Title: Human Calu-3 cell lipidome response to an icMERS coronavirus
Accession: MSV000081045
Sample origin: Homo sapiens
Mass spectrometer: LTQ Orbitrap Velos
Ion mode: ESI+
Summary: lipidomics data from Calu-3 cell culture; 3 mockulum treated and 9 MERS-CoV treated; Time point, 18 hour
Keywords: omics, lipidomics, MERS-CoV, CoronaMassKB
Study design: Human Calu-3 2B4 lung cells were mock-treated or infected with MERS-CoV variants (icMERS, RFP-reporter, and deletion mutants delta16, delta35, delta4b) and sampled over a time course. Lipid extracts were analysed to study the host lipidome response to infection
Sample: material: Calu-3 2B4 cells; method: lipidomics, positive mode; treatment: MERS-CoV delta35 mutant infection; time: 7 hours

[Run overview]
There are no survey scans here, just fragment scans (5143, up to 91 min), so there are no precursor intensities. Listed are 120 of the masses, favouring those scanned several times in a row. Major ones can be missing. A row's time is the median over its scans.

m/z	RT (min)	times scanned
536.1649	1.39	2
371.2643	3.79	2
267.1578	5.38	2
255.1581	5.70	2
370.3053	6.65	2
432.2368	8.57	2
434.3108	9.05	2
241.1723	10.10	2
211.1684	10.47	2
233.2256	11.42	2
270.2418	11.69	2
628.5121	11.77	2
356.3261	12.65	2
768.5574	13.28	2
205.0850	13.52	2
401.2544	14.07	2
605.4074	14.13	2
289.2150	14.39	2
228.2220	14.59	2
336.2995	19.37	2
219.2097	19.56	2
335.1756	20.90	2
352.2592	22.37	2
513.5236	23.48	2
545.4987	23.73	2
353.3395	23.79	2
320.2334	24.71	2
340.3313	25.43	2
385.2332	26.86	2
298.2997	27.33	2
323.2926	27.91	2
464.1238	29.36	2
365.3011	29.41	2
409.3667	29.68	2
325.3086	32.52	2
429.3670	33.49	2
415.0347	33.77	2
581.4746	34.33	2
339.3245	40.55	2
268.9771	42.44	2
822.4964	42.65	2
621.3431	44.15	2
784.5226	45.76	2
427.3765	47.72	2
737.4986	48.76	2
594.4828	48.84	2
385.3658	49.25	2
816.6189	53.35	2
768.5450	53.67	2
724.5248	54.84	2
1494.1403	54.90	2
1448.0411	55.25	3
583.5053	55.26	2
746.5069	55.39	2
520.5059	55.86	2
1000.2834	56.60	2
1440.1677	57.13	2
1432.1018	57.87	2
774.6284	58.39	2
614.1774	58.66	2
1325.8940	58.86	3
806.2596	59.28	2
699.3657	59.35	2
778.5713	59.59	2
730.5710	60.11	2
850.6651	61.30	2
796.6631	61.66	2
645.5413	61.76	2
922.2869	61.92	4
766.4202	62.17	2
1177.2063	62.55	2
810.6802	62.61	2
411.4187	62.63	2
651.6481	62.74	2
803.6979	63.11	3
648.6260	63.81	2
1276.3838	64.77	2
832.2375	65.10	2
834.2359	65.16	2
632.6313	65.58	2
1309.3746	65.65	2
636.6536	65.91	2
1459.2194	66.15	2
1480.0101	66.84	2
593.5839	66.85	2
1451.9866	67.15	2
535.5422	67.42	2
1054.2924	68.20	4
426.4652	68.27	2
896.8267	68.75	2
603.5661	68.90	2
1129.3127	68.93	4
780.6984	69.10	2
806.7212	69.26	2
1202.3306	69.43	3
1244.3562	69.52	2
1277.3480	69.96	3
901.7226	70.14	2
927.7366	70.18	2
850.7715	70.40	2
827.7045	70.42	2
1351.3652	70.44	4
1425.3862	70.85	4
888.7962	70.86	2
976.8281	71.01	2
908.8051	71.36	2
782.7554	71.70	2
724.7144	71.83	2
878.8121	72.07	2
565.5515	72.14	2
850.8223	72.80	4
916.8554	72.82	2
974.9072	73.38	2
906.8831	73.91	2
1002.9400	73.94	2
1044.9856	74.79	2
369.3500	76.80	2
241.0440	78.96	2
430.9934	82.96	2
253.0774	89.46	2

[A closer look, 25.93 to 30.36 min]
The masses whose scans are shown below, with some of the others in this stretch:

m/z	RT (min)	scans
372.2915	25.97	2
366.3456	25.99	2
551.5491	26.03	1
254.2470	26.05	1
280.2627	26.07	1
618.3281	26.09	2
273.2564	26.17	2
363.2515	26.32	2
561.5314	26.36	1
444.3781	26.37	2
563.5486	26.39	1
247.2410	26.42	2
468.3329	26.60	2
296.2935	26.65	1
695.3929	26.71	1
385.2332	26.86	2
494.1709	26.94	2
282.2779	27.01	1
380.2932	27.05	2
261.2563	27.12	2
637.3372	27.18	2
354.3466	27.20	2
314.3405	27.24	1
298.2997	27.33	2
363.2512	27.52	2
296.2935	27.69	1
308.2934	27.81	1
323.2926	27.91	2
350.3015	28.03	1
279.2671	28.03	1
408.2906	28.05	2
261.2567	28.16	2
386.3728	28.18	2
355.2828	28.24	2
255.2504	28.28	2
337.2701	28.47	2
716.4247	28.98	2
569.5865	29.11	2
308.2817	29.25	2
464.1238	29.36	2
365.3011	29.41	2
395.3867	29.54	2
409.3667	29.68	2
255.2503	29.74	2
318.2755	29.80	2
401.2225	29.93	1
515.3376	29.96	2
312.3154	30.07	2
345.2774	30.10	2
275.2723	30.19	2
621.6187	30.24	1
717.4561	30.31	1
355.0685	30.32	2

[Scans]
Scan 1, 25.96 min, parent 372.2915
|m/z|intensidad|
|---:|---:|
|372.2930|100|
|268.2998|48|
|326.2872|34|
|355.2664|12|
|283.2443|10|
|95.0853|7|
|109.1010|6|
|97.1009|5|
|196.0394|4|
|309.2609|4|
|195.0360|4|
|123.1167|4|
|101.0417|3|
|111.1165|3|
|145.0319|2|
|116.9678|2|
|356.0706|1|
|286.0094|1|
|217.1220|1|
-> C21H42NO2S+; most likely C21H41NO2S as [M+H]+. No structure assigned. Class: Carboxylic acids and derivatives.
Candidates for C21H41NO2S [M+H]+, with the chance of each:
  CCCCCCCCCCCCCCCCCC1NC(C(=O)O)CS1 (in silico): 22%
  other: 78%
Annotated peaks:
  95.0853 = C7H11+
  97.1009 = C7H13+
  101.0417 = C5H9S+
  109.1010 = C8H13+
  111.1165 = C8H15+
  123.1167 = C9H15+
  145.0319 = C6H9O2S+
  268.2998 = C18H38N+
  283.2443 = C18H35S+ (C3H7NO2 lost)
  309.2609 = C20H37S+ (CH5NO2 lost)
  326.2872 = C20H40NS+ (CH2O2 lost)
  355.2664 = C21H39O2S+ (NH3 lost)
  372.2930 = C21H42NO2S+ precursor

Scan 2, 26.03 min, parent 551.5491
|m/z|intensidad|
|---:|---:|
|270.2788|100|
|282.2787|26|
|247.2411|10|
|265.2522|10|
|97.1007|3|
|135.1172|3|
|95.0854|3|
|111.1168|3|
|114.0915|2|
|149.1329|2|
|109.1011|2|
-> The ion is C35H71N2O2+.
Annotated peaks:
  247.2411 = C18H31+
  265.2522 = C18H33O+
  270.2788 = C17H36NO+
  282.2787 = C18H36NO+

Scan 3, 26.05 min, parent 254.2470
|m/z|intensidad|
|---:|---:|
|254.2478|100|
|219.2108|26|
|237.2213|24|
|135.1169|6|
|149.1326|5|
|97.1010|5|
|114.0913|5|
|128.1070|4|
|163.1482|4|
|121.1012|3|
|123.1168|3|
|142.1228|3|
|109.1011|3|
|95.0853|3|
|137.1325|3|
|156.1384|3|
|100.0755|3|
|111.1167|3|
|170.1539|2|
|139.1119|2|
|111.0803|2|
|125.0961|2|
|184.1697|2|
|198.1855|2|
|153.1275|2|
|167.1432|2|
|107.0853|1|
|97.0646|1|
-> C16H32NO+; most likely C16H31NO as [M+H]+. No structure assigned. Class: Fatty Acyls.
Annotated peaks:
  95.0853 = C7H11+
  97.0646 = C6H9O+
  97.1010 = C7H13+
  100.0755 = C5H10NO+
  107.0853 = C8H11+
  109.1011 = C8H13+
  111.0803 = C7H11O+
  111.1167 = C8H15+
  114.0913 = C6H12NO+
  121.1012 = C9H13+
  123.1168 = C9H15+
  125.0961 = C8H13O+
  128.1070 = C7H14NO+
  135.1169 = C10H15+
  137.1325 = C10H17+
  139.1119 = C9H15O+
  142.1228 = C8H16NO+
  153.1275 = C10H17O+
  156.1384 = C9H18NO+ (C7H14 lost)
  167.1432 = C11H19O+ (C5H13N lost)
  170.1539 = C10H20NO+ (C6H12 lost)
  184.1697 = C11H22NO+ (C5H10 lost)
  198.1855 = C12H24NO+ (C4H8 lost)
  219.2108 = C16H27+ (H2O + NH3 lost)
  237.2213 = C16H29O+ (NH3 lost)
  254.2478 = C16H32NO+ precursor

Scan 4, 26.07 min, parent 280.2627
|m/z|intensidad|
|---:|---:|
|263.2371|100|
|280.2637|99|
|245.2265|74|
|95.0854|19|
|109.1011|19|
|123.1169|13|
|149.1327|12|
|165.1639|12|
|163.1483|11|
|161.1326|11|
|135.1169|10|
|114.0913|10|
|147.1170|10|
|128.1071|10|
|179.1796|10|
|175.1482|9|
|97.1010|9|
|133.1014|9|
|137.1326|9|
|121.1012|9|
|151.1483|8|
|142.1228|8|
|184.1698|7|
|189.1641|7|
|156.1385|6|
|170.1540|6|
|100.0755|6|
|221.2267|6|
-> The ion is C18H34NO+.
Annotated peaks:
  95.0854 = C7H11+
  97.1010 = C7H13+
  100.0755 = C5H10NO+
  109.1011 = C8H13+
  114.0913 = C6H12NO+
  121.1012 = C9H13+
  123.1169 = C9H15+
  128.1071 = C7H14NO+
  133.1014 = C10H13+
  135.1169 = C10H15+
  137.1326 = C10H17+
  142.1228 = C8H16NO+
  147.1170 = C11H15+
  149.1327 = C11H17+
  151.1483 = C11H19+
  156.1385 = C9H18NO+
  163.1483 = C12H19+
  165.1639 = C12H21+
  170.1540 = C10H20NO+
  179.1796 = C13H23+
  184.1698 = C11H22NO+ (C7H12 lost)
  221.2267 = C16H29+ (C2H5NO lost)
  245.2265 = C18H29+ (H2O + NH3 lost)
  263.2371 = C18H31O+ (NH3 lost)
  280.2637 = C18H34NO+ precursor

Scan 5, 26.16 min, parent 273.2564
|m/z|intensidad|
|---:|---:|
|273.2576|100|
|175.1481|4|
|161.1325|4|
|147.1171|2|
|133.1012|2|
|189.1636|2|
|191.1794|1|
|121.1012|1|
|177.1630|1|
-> The ion is C20H33+.
Annotated peaks:
  121.1012 = C9H13+
  133.1012 = C10H13+
  147.1171 = C11H15+
  161.1325 = C12H17+
  175.1481 = C13H19+ (C7H14 lost)
  177.1630 = C13H21+ (C7H12 lost)
  189.1636 = C14H21+ (C6H12 lost)
  191.1794 = C14H23+ (C6H10 lost)
  273.2576 = C20H33+ precursor

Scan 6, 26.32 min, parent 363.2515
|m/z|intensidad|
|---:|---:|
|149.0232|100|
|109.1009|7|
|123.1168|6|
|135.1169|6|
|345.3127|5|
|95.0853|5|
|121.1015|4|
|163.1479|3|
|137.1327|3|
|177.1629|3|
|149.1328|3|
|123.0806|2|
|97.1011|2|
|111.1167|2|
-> C22H35O4+; most likely C22H34O4 as [M+H]+. No structure assigned.
Annotated peaks:
  95.0853 = C7H11+
  109.1009 = C8H13+
  121.1015 = C9H13+
  123.1168 = C9H15+
  135.1169 = C10H15+
  149.0232 = C8H5O3+

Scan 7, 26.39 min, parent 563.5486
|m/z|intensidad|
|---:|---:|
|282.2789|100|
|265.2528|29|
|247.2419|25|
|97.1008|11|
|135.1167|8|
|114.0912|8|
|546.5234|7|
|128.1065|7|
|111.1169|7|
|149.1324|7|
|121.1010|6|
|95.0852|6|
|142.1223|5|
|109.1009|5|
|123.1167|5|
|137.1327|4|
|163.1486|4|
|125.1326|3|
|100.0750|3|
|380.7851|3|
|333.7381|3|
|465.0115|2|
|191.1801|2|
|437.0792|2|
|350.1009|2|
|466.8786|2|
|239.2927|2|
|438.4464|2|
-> The ion is C36H71N2O2+. Class: Fatty Acyls.
Annotated peaks:
  95.0852 = C7H11+
  97.1008 = C7H13+
  109.1009 = C8H13+
  111.1169 = C8H15+
  114.0912 = C6H12NO+
  121.1010 = C9H13+
  123.1167 = C9H15+
  128.1065 = C7H14NO+
  135.1167 = C10H15+
  137.1327 = C10H17+
  142.1223 = C8H16NO+
  149.1324 = C11H17+
  163.1486 = C12H19+
  247.2419 = C18H31+
  265.2528 = C18H33O+
  282.2789 = C18H36NO+
  546.5234 = C36H68NO2+ (NH3 lost)

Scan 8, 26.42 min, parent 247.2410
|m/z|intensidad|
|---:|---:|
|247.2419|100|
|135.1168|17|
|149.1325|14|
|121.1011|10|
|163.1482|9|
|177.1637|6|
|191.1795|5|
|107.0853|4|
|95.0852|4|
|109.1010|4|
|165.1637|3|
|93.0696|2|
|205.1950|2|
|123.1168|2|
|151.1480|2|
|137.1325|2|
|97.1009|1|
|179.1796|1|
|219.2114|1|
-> The ion is C18H31+.
Annotated peaks:
  93.0696 = C7H9+
  95.0852 = C7H11+
  97.1009 = C7H13+
  107.0853 = C8H11+
  109.1010 = C8H13+
  121.1011 = C9H13+
  123.1168 = C9H15+
  135.1168 = C10H15+
  137.1325 = C10H17+
  149.1325 = C11H17+ (C7H14 lost)
  151.1480 = C11H19+ (C7H12 lost)
  163.1482 = C12H19+ (C6H12 lost)
  165.1637 = C12H21+ (C6H10 lost)
  177.1637 = C13H21+ (C5H10 lost)
  179.1796 = C13H23+ (C5H8 lost)
  191.1795 = C14H23+ (C4H8 lost)
  205.1950 = C15H25+ (C3H6 lost)
  247.2419 = C18H31+ precursor

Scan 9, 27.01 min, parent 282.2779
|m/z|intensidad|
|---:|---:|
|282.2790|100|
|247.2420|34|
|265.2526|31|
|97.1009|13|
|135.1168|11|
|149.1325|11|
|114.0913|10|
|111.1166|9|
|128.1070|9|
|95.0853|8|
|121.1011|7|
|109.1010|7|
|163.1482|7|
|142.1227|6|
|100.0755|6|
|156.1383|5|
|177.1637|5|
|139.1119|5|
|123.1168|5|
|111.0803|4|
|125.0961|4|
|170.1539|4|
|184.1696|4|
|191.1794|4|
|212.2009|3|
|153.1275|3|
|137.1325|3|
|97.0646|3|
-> [M+H]+ of FA 18:1 amide, C18H35NO; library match, given at the level the spectrum supports. Belongs to fatty acid amide.
Annotated peaks:
  95.0853 = C7H11+
  97.0646 = C6H9O+
  97.1009 = C7H13+
  100.0755 = C5H10NO+
  109.1010 = C8H13+
  111.0803 = C7H11O+
  111.1166 = C8H15+
  114.0913 = C6H12NO+
  121.1011 = C9H13+
  123.1168 = C9H15+
  125.0961 = C8H13O+
  128.1070 = C7H14NO+
  135.1168 = C10H15+
  137.1325 = C10H17+
  139.1119 = C9H15O+
  142.1227 = C8H16NO+
  149.1325 = C11H17+
  153.1275 = C10H17O+
  156.1383 = C9H18NO+
  170.1539 = C10H20NO+
  184.1696 = C11H22NO+ (C7H14 lost)
  212.2009 = C13H26NO+ (C5H10 lost)
  247.2420 = C18H31+ (H2O + NH3 lost)
  265.2526 = C18H33O+ (NH3 lost)
  282.2790 = C18H36NO+ precursor

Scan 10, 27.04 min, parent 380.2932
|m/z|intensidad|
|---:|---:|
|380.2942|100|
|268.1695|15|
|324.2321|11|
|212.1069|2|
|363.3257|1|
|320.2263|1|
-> C26H38NO+; most likely C26H37NO as [M+H]+. No structure assigned.
Candidates for C26H37NO [M+H]+, with the chance of each:
  2-phenyl-N-(2,4,6-tritert-butylphenyl)acetamide, CC(C)(C)c1cc(C(C)(C)C)c(NC(=O)Cc2ccccc2)c(C(C)(C)C)c1: 22%
  Cc1ccc(C(=O)Nc2c(C(C)(C)C)cc(C(C)(C)C)cc2C(C)(C)C)cc1 (in silico): 4%
  other: 74%
Annotated peaks:
  212.1069 = C14H14NO+
  268.1695 = C18H22NO+
  324.2321 = C22H30NO+ (C4H8 lost)
  380.2942 = C26H38NO+ precursor

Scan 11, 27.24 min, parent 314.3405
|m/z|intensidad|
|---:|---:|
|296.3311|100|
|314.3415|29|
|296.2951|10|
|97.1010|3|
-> C20H44NO+; most likely C20H43NO as [M+H]+. No structure assigned.
Annotated peaks:
  296.3311 = C20H42N+ (H2O lost)
  314.3415 = C20H44NO+ precursor

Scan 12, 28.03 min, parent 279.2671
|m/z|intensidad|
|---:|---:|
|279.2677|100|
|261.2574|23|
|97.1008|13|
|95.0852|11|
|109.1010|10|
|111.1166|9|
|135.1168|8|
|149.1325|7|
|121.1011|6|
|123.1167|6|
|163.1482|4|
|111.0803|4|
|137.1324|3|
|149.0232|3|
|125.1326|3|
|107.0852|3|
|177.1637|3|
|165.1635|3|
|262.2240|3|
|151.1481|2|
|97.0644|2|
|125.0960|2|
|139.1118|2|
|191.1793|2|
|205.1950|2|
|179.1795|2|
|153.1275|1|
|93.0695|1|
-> The ion is C19H35O+. Class: Fatty Acyls.
Annotated peaks:
  93.0695 = C7H9+
  95.0852 = C7H11+
  97.0644 = C6H9O+
  97.1008 = C7H13+
  107.0852 = C8H11+
  109.1010 = C8H13+
  111.0803 = C7H11O+
  111.1166 = C8H15+
  121.1011 = C9H13+
  123.1167 = C9H15+
  125.0960 = C8H13O+
  125.1326 = C9H17+
  135.1168 = C10H15+
  137.1324 = C10H17+
  139.1118 = C9H15O+
  149.1325 = C11H17+
  151.1481 = C11H19+
  153.1275 = C10H17O+
  163.1482 = C12H19+
  165.1635 = C12H21+
  177.1637 = C13H21+
  179.1795 = C13H23+
  191.1793 = C14H23+ (C5H12O lost)
  205.1950 = C15H25+ (C4H10O lost)
  261.2574 = C19H33+ (H2O lost)
  279.2677 = C19H35O+ precursor

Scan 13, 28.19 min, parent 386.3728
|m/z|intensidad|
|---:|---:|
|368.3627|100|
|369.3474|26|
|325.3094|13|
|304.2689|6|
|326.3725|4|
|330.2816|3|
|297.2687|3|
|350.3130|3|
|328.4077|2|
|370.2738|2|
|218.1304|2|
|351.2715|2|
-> The ion is C22H48N3O2+.
Annotated peaks:
  325.3094 = C21H41O2+ (CH7N3 lost)
  368.3627 = C22H46N3O+ (H2O lost)
  369.3474 = C22H45N2O2+ (NH3 lost)

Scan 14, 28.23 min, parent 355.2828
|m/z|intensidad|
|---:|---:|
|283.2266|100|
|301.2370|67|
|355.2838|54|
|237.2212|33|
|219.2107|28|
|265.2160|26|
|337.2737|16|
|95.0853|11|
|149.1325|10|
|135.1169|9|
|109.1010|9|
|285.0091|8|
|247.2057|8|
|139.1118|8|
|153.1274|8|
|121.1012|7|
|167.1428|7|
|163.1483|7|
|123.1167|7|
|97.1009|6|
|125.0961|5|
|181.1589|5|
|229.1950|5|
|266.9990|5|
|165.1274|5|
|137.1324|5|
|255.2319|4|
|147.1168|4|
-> The ion is C21H39O4+.
Candidates for C21H38O4 [M+H]+, with the chance of each:
  1,6-dioxacyclotricosane-7,23-dione, O=C1CCCCCCCCCCCCCCCC(=O)OCCCCO1: 25%
  other: 75%
Annotated peaks:
  95.0853 = C7H11+
  97.1009 = C7H13+
  109.1010 = C8H13+
  121.1012 = C9H13+
  123.1167 = C9H15+
  125.0961 = C8H13O+
  135.1169 = C10H15+
  137.1324 = C10H17+
  139.1118 = C9H15O+
  149.1325 = C11H17+
  153.1274 = C10H17O+
  163.1483 = C12H19+
  165.1274 = C11H17O+
  167.1428 = C11H19O+
  181.1589 = C12H21O+
  219.2107 = C16H27+
  237.2212 = C16H29O+
  255.2319 = C16H31O2+
  265.2160 = C17H29O2+ (C4H10O2 lost)
  283.2266 = C17H31O3+ (C4H8O lost)
  301.2370 = C17H33O4+ (C4H6 lost)
  337.2737 = C21H37O3+ (H2O lost)
  355.2838 = C21H39O4+ precursor

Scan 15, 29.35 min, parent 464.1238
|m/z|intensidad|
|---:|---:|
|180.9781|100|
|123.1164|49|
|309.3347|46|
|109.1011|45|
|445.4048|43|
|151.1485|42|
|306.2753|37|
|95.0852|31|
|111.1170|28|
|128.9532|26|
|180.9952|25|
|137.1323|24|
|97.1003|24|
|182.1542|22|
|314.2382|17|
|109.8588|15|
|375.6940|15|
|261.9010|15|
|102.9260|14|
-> Low-mass fragments fit 151.1485 C11H19+, 137.1323 C10H17+, 123.1164 C9H15+, 111.1170 C8H15+, 109.1011 C8H13+, 95.0852 C7H11+.

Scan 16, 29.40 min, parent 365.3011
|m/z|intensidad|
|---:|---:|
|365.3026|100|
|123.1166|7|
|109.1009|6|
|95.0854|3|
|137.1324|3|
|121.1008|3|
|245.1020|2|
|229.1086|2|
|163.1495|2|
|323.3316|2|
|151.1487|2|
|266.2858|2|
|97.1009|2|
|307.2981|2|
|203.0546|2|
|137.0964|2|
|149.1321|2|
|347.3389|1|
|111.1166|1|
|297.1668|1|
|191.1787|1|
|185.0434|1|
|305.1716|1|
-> Tentative composition C21H42NaO3+. Another ion of the same compound would help confirm this.
Annotated peaks:
  95.0854 = C7H11+
  97.1009 = C7H13+
  109.1009 = C8H13+
  111.1166 = C8H15+
  121.1008 = C9H13+
  123.1166 = C9H15+
  137.0964 = C9H13O+
  137.1324 = C10H17+
  149.1321 = C11H17+
  151.1487 = C11H19+
  191.1787 = C14H23+
  365.3026 = C21H42NaO3+ precursor

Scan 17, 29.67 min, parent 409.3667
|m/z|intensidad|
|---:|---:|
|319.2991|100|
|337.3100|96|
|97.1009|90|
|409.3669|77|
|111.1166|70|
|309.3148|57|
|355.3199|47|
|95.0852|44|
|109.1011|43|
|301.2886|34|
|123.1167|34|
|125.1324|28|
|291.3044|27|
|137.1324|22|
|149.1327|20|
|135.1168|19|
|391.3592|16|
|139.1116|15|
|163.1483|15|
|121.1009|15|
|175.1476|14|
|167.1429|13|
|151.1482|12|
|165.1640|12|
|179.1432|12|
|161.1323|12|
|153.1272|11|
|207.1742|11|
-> The ion is C26H49O3+.
Annotated peaks:
  95.0852 = C7H11+
  97.1009 = C7H13+
  109.1011 = C8H13+
  111.1166 = C8H15+
  121.1009 = C9H13+
  123.1167 = C9H15+
  125.1324 = C9H17+
  135.1168 = C10H15+
  137.1324 = C10H17+
  139.1116 = C9H15O+
  149.1327 = C11H17+
  151.1482 = C11H19+
  153.1272 = C10H17O+
  161.1323 = C12H17+
  163.1483 = C12H19+
  165.1640 = C12H21+
  167.1429 = C11H19O+
  175.1476 = C13H19+
  179.1432 = C12H19O+
  207.1742 = C14H23O+
  291.3044 = C21H39+
  309.3148 = C21H41O+
  319.2991 = C22H39O+ (C4H10O2 lost)
  337.3100 = C22H41O2+ (C4H8O lost)
  355.3199 = C22H43O3+ (C4H6 lost)
  409.3669 = C26H49O3+ precursor

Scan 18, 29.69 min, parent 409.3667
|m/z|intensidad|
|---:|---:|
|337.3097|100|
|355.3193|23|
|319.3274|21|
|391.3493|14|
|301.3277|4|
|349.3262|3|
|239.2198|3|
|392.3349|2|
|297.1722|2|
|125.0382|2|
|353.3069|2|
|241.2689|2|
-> The ion is C26H49O3+. This scan alone may not settle the call.
Annotated peaks:
  337.3097 = C22H41O2+ (C4H8O lost)
  355.3193 = C22H43O3+ (C4H6 lost)

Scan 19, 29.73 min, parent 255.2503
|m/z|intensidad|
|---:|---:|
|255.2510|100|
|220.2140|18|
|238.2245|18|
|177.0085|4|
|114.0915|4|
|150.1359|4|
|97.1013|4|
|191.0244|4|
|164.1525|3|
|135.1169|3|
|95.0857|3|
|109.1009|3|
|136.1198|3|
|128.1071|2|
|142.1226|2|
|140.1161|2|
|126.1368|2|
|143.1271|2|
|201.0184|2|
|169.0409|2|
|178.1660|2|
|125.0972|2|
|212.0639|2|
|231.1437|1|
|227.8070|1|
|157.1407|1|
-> Tentative composition C16H32NO+. What was isolated is the M+1 isotope of that ion.

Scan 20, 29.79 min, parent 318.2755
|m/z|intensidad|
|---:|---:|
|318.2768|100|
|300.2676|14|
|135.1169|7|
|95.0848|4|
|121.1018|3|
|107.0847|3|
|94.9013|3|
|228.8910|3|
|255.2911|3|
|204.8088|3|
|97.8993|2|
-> The ion is C19H37NNaO+. Another ion of the same compound would help confirm this.

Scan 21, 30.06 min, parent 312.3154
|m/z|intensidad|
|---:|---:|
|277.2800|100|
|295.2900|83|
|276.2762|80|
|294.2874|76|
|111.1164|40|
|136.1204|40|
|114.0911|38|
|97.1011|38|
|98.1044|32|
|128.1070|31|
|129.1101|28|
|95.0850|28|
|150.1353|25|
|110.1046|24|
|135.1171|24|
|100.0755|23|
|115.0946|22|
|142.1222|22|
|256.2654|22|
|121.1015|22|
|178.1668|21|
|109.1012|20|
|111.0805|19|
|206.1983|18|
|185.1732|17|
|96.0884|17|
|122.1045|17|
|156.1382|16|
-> Losses from the precursor: NH3 to 295.2900, H2O + NH3 to 277.2800. Low-mass fragments fit 111.1164 C8H15+, 111.0805 C7H11O+, 109.1012 C8H13+, 100.0755 C5H10NO+, 97.1011 C7H13+, 95.0850 C7H11+.

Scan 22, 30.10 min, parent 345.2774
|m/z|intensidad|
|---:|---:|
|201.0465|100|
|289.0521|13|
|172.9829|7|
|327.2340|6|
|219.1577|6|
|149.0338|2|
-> The ion is C23H37O2+. This scan alone may not settle the call. Some main peaks are unassigned, so the spectrum may be mixed.

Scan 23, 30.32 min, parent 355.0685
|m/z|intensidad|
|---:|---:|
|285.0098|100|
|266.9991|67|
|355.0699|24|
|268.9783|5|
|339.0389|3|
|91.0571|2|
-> Reads as siloxane background ion.

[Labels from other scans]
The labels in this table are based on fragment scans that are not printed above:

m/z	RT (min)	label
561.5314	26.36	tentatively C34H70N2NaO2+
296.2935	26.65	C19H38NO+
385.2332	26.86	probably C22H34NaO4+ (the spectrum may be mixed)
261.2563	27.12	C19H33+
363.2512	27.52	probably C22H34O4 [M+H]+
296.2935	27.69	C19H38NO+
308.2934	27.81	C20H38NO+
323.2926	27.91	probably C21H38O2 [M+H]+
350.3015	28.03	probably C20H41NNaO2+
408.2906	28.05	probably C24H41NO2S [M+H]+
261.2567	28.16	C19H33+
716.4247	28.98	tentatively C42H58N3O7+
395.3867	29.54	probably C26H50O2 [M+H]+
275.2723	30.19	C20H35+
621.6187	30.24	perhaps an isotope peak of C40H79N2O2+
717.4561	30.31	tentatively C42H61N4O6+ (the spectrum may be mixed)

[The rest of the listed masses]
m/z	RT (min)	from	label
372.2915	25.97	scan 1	probably C21H41NO2S [M+H]+
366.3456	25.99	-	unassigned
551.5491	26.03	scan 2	C35H71N2O2+
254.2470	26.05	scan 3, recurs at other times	probably C16H31NO [M+H]+ (perhaps background, or a peak's tail)
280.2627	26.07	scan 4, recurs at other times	C18H34NO+ (perhaps background, or a peak's tail)
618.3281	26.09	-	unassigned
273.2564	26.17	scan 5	C20H33+
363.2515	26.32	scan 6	probably C22H34O4 [M+H]+
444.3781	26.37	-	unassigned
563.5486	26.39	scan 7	C36H71N2O2+
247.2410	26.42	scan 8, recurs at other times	C18H31+ (perhaps background, or a peak's tail)
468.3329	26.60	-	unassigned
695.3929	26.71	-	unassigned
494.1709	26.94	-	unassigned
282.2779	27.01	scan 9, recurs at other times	putatively FA 18:1 amide, C18H35NO [M+H]+, usually a lab contaminant (perhaps background, or a peak's tail)
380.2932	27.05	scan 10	probably C26H37NO [M+H]+
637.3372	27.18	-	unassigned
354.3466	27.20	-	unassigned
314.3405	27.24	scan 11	probably C20H43NO [M+H]+
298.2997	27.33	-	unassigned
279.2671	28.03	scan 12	C19H35O+
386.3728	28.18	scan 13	C22H48N3O2+
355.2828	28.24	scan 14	C21H39O4+
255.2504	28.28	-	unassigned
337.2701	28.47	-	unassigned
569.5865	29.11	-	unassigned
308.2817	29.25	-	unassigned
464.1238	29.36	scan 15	unassigned
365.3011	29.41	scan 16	tentatively C21H42NaO3+
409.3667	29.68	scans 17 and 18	C26H49O3+
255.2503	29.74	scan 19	perhaps an isotope peak of C16H32NO+
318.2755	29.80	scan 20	probably C19H37NNaO+
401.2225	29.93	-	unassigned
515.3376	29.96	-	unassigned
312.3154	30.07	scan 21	unassigned
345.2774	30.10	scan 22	probably C23H37O2+ (the spectrum may be mixed)
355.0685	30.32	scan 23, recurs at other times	probably a siloxane background ion (perhaps background, or a peak's tail)